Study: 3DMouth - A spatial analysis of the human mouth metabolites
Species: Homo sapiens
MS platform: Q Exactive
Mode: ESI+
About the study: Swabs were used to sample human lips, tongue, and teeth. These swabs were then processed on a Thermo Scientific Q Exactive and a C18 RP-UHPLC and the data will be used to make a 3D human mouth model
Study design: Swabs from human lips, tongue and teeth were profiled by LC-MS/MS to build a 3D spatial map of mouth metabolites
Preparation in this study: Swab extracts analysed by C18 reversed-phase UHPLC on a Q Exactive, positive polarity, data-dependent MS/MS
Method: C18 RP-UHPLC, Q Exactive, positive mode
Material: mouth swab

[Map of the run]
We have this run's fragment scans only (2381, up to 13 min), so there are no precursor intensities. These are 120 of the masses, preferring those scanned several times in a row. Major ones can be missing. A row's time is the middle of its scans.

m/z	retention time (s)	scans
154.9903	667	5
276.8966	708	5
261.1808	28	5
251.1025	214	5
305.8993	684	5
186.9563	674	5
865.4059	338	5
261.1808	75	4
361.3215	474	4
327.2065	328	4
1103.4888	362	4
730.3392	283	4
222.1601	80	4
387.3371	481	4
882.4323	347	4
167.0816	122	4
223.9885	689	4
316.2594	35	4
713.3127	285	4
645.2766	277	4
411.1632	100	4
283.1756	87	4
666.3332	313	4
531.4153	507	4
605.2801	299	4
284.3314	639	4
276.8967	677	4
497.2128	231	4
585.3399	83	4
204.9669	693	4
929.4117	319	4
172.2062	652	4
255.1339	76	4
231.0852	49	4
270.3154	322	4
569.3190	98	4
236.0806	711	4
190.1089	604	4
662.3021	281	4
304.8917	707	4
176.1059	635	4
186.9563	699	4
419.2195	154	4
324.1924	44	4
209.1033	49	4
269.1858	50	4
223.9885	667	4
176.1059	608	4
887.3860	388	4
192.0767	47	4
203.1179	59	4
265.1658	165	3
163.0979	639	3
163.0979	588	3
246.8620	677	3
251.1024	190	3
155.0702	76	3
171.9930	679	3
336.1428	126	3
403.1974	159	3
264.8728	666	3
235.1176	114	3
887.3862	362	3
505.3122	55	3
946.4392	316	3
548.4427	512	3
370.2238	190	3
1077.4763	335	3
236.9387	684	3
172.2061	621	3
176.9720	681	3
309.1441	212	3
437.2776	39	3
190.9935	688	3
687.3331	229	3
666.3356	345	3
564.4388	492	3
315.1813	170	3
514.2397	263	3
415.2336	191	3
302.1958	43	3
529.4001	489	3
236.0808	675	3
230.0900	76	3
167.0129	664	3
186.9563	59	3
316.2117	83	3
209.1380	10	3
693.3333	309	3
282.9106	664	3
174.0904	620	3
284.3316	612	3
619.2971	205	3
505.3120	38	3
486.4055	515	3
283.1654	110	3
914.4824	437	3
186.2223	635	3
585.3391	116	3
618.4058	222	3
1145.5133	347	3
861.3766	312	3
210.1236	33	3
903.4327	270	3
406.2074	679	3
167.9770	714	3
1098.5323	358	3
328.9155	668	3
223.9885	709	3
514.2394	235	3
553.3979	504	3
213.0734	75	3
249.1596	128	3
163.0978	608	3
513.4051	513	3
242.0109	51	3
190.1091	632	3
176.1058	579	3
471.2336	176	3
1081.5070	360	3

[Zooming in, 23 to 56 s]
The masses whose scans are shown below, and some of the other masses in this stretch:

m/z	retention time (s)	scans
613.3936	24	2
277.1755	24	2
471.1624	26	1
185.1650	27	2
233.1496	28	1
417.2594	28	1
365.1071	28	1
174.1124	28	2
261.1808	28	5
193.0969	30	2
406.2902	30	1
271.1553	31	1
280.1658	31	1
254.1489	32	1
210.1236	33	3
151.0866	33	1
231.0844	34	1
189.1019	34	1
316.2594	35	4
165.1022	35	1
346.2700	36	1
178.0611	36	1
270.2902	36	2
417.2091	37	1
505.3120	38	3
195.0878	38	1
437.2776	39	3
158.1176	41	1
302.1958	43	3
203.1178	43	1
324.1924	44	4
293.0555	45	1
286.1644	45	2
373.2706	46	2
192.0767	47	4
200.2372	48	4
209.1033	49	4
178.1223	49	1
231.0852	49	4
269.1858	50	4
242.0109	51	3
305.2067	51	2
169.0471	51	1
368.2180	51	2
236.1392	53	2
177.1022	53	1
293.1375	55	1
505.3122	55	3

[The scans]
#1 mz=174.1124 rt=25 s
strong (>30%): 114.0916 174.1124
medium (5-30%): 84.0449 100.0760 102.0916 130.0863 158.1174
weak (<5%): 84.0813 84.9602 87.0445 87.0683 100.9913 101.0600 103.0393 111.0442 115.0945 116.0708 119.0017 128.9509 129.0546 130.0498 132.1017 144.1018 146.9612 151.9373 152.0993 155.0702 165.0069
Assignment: C8H16NO3+; most likely C8H15NO3 as [M+H]+. No structure assigned.
Fragment ions: 174.1124 = precursor; 144.1018 = C7H14NO2+; 132.1017 = C6H14NO2+; 130.0863 = C6H12NO2+; 130.0498 = C5H8NO3+; 116.0708 = C5H10NO2+; 114.0916 = C6H12NO+; 111.0442 = C6H7O2+; 103.0393 = C4H7O3+; 102.0916 = C5H12NO+; 101.0600 = C5H9O2+; 100.0760 = C5H10NO+; 87.0445 = C4H7O2+; 84.0813 = C5H10N+; 84.0449 = C4H6NO+

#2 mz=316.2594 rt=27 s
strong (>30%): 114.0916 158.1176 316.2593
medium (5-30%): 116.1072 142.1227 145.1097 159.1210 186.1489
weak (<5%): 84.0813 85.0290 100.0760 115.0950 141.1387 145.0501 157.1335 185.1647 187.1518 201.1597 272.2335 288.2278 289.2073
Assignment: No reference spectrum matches. Formula candidates: C16H34N3O3+ 0.16.

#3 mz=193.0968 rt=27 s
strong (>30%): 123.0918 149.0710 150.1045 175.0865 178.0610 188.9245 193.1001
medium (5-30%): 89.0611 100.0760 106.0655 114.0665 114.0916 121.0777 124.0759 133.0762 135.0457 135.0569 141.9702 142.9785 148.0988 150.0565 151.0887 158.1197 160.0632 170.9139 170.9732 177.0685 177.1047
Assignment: C10H13N2O2+; most likely C10H12N2O2 as [M+H]+. No structure assigned.
Fragment ions: 175.0865 = C10H11N2O+; 151.0887 = C8H11N2O+; 150.0565 = C8H8NO2+; 149.0710 = C8H9N2O+; 135.0569 = C7H7N2O+; 135.0457 = C8H7O2+; 133.0762 = C8H9N2+; 124.0759 = C7H10NO+; 123.0918 = C7H11N2+; 121.0777 = C7H9N2+; 106.0655 = C7H8N+; 100.0760 = C5H10NO+

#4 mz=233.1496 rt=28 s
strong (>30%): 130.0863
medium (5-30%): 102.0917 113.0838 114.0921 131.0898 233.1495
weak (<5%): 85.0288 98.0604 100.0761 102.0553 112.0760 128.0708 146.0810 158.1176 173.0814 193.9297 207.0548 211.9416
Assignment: C10H21N2O4+; most likely C10H20N2O4 as [M+H]+. No structure assigned.
Possible structures for C10H20N2O4 [M+H]+ (probability): [O-][N+]1(CC[N+]2([O-])CCOCC2)CCOCC1 (in silico): 0.12; not listed: 0.88
Fragment ions: 233.1495 = precursor; 130.0863 = C6H12NO2+; 114.0921 = C6H12NO+; 102.0917 = C5H12NO+

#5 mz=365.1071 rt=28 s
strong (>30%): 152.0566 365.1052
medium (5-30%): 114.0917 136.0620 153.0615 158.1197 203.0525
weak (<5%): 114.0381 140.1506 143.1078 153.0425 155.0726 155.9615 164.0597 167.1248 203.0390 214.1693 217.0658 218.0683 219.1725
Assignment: The ion is C12H22NaO11+. This scan alone may not settle the call.

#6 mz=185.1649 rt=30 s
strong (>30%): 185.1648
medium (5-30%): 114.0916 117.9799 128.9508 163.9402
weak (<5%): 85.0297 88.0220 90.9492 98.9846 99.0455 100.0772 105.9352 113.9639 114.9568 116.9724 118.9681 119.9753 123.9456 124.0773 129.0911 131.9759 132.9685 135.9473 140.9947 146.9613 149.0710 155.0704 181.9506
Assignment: Tentative composition C10H21N2O+.

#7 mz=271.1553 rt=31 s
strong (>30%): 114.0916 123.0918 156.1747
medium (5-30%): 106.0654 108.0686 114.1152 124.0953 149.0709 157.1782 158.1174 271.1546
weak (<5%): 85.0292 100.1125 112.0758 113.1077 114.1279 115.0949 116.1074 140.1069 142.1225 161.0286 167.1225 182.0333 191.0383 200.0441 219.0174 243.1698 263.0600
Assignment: Tentative composition C15H19N4O+.
Possible structures for C15H18N4O [M+H]+ (probability): 1,3-bis(5-amino-2-methylphenyl)urea, Cc1ccc(N)cc1NC(=O)Nc1cc(N)ccc1C: 0.45; 1,3-bis(3-amino-4-methylphenyl)urea, Cc1ccc(NC(=O)Nc2ccc(C)c(N)c2)cc1N: 0.05; 1,3-bis(3-amino-2-methylphenyl)urea, Cc1c(N)cccc1NC(=O)Nc1cccc(N)c1C: 0.03; not listed: 0.47
Fragment ions: 271.1546 = precursor; 149.0709 = C8H9N2O+; 123.0918 = C7H11N2+; 114.0916 = C6H12NO+; 106.0654 = C7H8N+

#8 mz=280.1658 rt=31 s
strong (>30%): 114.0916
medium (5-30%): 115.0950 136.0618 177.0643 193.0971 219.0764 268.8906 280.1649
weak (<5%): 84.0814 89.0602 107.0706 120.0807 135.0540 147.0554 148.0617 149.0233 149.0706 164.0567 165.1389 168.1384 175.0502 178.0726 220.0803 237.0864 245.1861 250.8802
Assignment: C14H22N3O3+; most likely C14H21N3O3 as [M+H]+. No structure assigned.
Fragment ions: 280.1649 = precursor; 193.0971 = C10H13N2O2+; 114.0916 = C6H12NO+

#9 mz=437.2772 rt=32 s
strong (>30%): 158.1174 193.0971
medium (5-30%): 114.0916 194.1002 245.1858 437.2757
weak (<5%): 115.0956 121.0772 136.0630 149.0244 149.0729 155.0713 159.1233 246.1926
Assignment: Tentative composition C22H37N4O5+.
Fragment ions: 437.2757 = precursor; 245.1858 = C12H25N2O3+; 193.0971 = C10H13N2O2+; 158.1174 = C8H16NO2+; 149.0729 = C8H9N2O+; 114.0916 = C6H12NO+

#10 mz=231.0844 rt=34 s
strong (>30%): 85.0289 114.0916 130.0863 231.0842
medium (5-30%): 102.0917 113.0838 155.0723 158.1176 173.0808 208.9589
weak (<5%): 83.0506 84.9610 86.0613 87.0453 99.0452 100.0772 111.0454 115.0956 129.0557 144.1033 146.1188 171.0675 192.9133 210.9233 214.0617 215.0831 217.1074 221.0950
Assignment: C9H12N4NaO2+; most likely C9H12N4O2 as [M+Na]+. No structure assigned. This scan alone may not settle the call.
Fragment ions: 231.0842 = precursor; 214.0617 = C9H9N3NaO2+; 171.0675 = C9H7N4+; 114.0916 = C6H12NO+; 111.0454 = C6H7O2+; 100.0772 = C5H10NO+; 87.0453 = C4H7O2+; 85.0289 = C4H5O2+; 83.0506 = C5H7O+

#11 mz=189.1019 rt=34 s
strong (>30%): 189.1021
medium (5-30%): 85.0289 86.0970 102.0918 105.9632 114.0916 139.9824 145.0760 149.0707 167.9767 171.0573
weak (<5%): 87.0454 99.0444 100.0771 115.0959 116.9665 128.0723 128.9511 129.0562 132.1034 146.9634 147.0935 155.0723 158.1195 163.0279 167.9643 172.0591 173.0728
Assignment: Tentative composition C11H13N2O+. This scan alone may not settle the call.

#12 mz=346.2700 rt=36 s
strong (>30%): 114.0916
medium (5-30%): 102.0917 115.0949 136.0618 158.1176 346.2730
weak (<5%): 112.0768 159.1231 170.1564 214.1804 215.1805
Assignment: Tentative composition C22H36NO2+.
Fragment ions: 346.2730 = precursor; 215.1805 = C16H23+; 214.1804 = C12H24NO2+; 158.1176 = C8H16NO2+; 114.0916 = C6H12NO+; 102.0917 = C5H12NO+

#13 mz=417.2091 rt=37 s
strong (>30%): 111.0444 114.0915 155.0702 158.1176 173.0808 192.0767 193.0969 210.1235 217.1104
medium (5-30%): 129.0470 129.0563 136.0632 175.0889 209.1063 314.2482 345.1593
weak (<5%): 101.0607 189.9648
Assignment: Tentative composition C20H33O9+. This scan alone may not settle the call.
Fragment ions: 345.1593 = C16H25O8+; 129.0563 = C6H9O3+; 111.0444 = C6H7O2+; 101.0607 = C5H9O2+

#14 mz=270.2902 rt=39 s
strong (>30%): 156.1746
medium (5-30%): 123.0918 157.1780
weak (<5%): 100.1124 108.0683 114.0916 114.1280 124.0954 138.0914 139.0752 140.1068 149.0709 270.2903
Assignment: Tentative composition C16H36N3+.
Fragment ions: 270.2903 = precursor; 156.1746 = C10H22N+; 114.1280 = C7H16N+

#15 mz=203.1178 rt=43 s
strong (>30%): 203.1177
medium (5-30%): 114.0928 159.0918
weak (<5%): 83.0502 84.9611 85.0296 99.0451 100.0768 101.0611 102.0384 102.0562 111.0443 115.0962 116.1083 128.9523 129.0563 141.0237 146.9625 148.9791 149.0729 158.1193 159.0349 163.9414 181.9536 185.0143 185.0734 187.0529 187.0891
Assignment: Tentative composition C12H15N2O+.

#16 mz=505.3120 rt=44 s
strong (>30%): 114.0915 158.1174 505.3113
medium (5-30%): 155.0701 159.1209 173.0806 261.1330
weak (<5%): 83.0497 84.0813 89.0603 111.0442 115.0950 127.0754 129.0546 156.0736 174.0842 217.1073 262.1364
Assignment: Tentative composition C24H45N2O9+.
Fragment ions: 505.3113 = precursor; 261.1330 = C12H21O6+; 158.1174 = C8H16NO2+; 114.0915 = C6H12NO+

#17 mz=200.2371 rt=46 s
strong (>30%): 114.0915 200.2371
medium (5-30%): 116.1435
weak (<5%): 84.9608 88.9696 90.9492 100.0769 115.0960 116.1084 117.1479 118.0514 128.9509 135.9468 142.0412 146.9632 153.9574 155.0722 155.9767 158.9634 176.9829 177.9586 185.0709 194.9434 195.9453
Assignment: Tentative composition C13H30N+.

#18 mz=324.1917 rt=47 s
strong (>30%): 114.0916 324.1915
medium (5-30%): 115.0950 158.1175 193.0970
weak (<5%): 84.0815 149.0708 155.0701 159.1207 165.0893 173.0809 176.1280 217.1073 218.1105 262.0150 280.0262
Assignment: C16H26N3O4+; most likely C16H25N3O4 as [M+H]+. No structure assigned.
Fragment ions: 324.1915 = precursor; 193.0970 = C10H13N2O2+; 176.1280 = C8H18NO3+; 158.1175 = C8H16NO2+; 114.0916 = C6H12NO+

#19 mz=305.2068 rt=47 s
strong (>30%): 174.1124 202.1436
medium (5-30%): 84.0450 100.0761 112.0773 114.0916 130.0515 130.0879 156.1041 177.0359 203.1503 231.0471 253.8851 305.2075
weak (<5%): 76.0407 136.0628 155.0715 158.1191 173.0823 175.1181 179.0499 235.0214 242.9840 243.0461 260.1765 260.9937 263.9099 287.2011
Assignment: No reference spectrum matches. Formula candidates: C14H29N2O5+ 0.37. Low-mass fragments fit 156.1041 C8H14NO2+.

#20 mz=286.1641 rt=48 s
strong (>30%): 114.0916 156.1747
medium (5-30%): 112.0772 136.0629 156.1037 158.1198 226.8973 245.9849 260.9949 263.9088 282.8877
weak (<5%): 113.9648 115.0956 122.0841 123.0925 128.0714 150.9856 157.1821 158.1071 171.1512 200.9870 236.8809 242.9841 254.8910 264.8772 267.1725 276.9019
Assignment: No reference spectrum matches. Formula candidates: C14H24NO5+ 0.31. Low-mass fragments fit 158.1198 C8H16NO2+, 156.1747 C10H22N+.

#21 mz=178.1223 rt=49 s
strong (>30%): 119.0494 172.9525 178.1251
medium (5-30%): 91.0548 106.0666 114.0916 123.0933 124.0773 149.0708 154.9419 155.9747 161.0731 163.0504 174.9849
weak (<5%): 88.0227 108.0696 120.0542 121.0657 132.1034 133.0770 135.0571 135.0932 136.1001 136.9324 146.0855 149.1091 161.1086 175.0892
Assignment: The ion is C11H16NO+.

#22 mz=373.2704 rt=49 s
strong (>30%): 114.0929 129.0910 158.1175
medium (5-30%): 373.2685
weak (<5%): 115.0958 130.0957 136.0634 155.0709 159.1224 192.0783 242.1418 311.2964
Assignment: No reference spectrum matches. Formula candidates: C19H37N2O5+ 0.51. The first would be C19H36N2O5 as [M+H]+. Under C19H37N2O5+: fragments: 158.1175 C8H16NO2+, 129.0910 C7H13O2+, 114.0929 C6H12NO+.

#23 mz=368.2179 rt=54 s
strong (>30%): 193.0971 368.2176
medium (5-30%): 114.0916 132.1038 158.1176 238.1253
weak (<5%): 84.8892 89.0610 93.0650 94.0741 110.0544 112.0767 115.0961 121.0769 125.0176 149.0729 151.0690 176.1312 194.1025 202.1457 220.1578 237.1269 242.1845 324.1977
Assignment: Tentative composition C18H30N3O5+.
Fragment ions: 368.2176 = precursor; 238.1253 = C16H16NO+; 193.0971 = C10H13N2O2+; 158.1176 = C8H16NO2+; 149.0729 = C8H9N2O+; 132.1038 = C6H14NO2+; 121.0769 = C7H9N2+; 114.0916 = C6H12NO+

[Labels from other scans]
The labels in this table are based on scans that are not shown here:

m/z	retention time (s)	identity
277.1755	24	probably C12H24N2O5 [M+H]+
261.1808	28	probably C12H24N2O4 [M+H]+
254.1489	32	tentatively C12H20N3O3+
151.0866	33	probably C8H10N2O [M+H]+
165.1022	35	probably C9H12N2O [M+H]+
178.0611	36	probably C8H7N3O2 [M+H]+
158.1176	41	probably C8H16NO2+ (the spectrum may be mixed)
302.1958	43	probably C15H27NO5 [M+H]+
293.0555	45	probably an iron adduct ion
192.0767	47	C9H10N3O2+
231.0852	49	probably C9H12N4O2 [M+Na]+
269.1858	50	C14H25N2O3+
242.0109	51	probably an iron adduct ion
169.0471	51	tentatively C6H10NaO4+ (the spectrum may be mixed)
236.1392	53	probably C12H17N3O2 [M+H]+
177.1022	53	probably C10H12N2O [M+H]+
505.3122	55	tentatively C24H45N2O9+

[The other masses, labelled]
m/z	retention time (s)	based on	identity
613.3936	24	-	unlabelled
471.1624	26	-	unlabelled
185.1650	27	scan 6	tentatively C10H21N2O+
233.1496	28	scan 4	probably C10H20N2O4 [M+H]+
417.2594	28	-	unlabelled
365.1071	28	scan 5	probably C12H22NaO11+
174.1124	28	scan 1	probably C8H15NO3 [M+H]+
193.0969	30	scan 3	probably C10H12N2O2 [M+H]+
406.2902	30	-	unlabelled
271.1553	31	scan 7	tentatively C15H19N4O+
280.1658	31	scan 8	probably C14H21N3O3 [M+H]+
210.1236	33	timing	probably [M+NH4]+ of the molecule that gives 193.0969 (C10H12N2O2)
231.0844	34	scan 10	probably C9H12N4O2 [M+Na]+
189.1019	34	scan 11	tentatively C11H13N2O+
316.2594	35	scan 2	unlabelled
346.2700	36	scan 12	tentatively C22H36NO2+
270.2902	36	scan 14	tentatively C16H36N3+
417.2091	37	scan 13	tentatively C20H33O9+
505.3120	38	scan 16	tentatively C24H45N2O9+
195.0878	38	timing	probably [M+NH4]+ of the molecule that gives 178.0611 (C8H7N3O2)
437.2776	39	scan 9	tentatively C22H37N4O5+
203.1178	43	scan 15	tentatively C12H15N2O+
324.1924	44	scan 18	probably C16H25N3O4 [M+H]+
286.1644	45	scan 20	unlabelled
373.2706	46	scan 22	unlabelled
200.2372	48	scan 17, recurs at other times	tentatively C13H30N+ (perhaps background, or a peak's tail)
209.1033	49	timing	probably [M+H]+ of the molecule that gives 231.0852 (C9H12N4O2)
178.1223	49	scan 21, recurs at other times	probably C11H16NO+ (perhaps background, or a peak's tail)
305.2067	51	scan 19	unlabelled
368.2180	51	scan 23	tentatively C18H30N3O5+
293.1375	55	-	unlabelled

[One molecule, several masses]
- At 30 s, 2 masses probably come from one molecule, C10H12N2O2: 193.0969 [M+H]+ and 210.1236 [M+NH4]+.
- At 36 s, 2 masses probably come from one molecule, C8H7N3O2: 178.0611 [M+H]+ and 195.0878 [M+NH4]+.
- At 49 s, 2 masses probably come from one molecule, C9H12N4O2: 231.0852 [M+Na]+ and 209.1033 [M+H]+.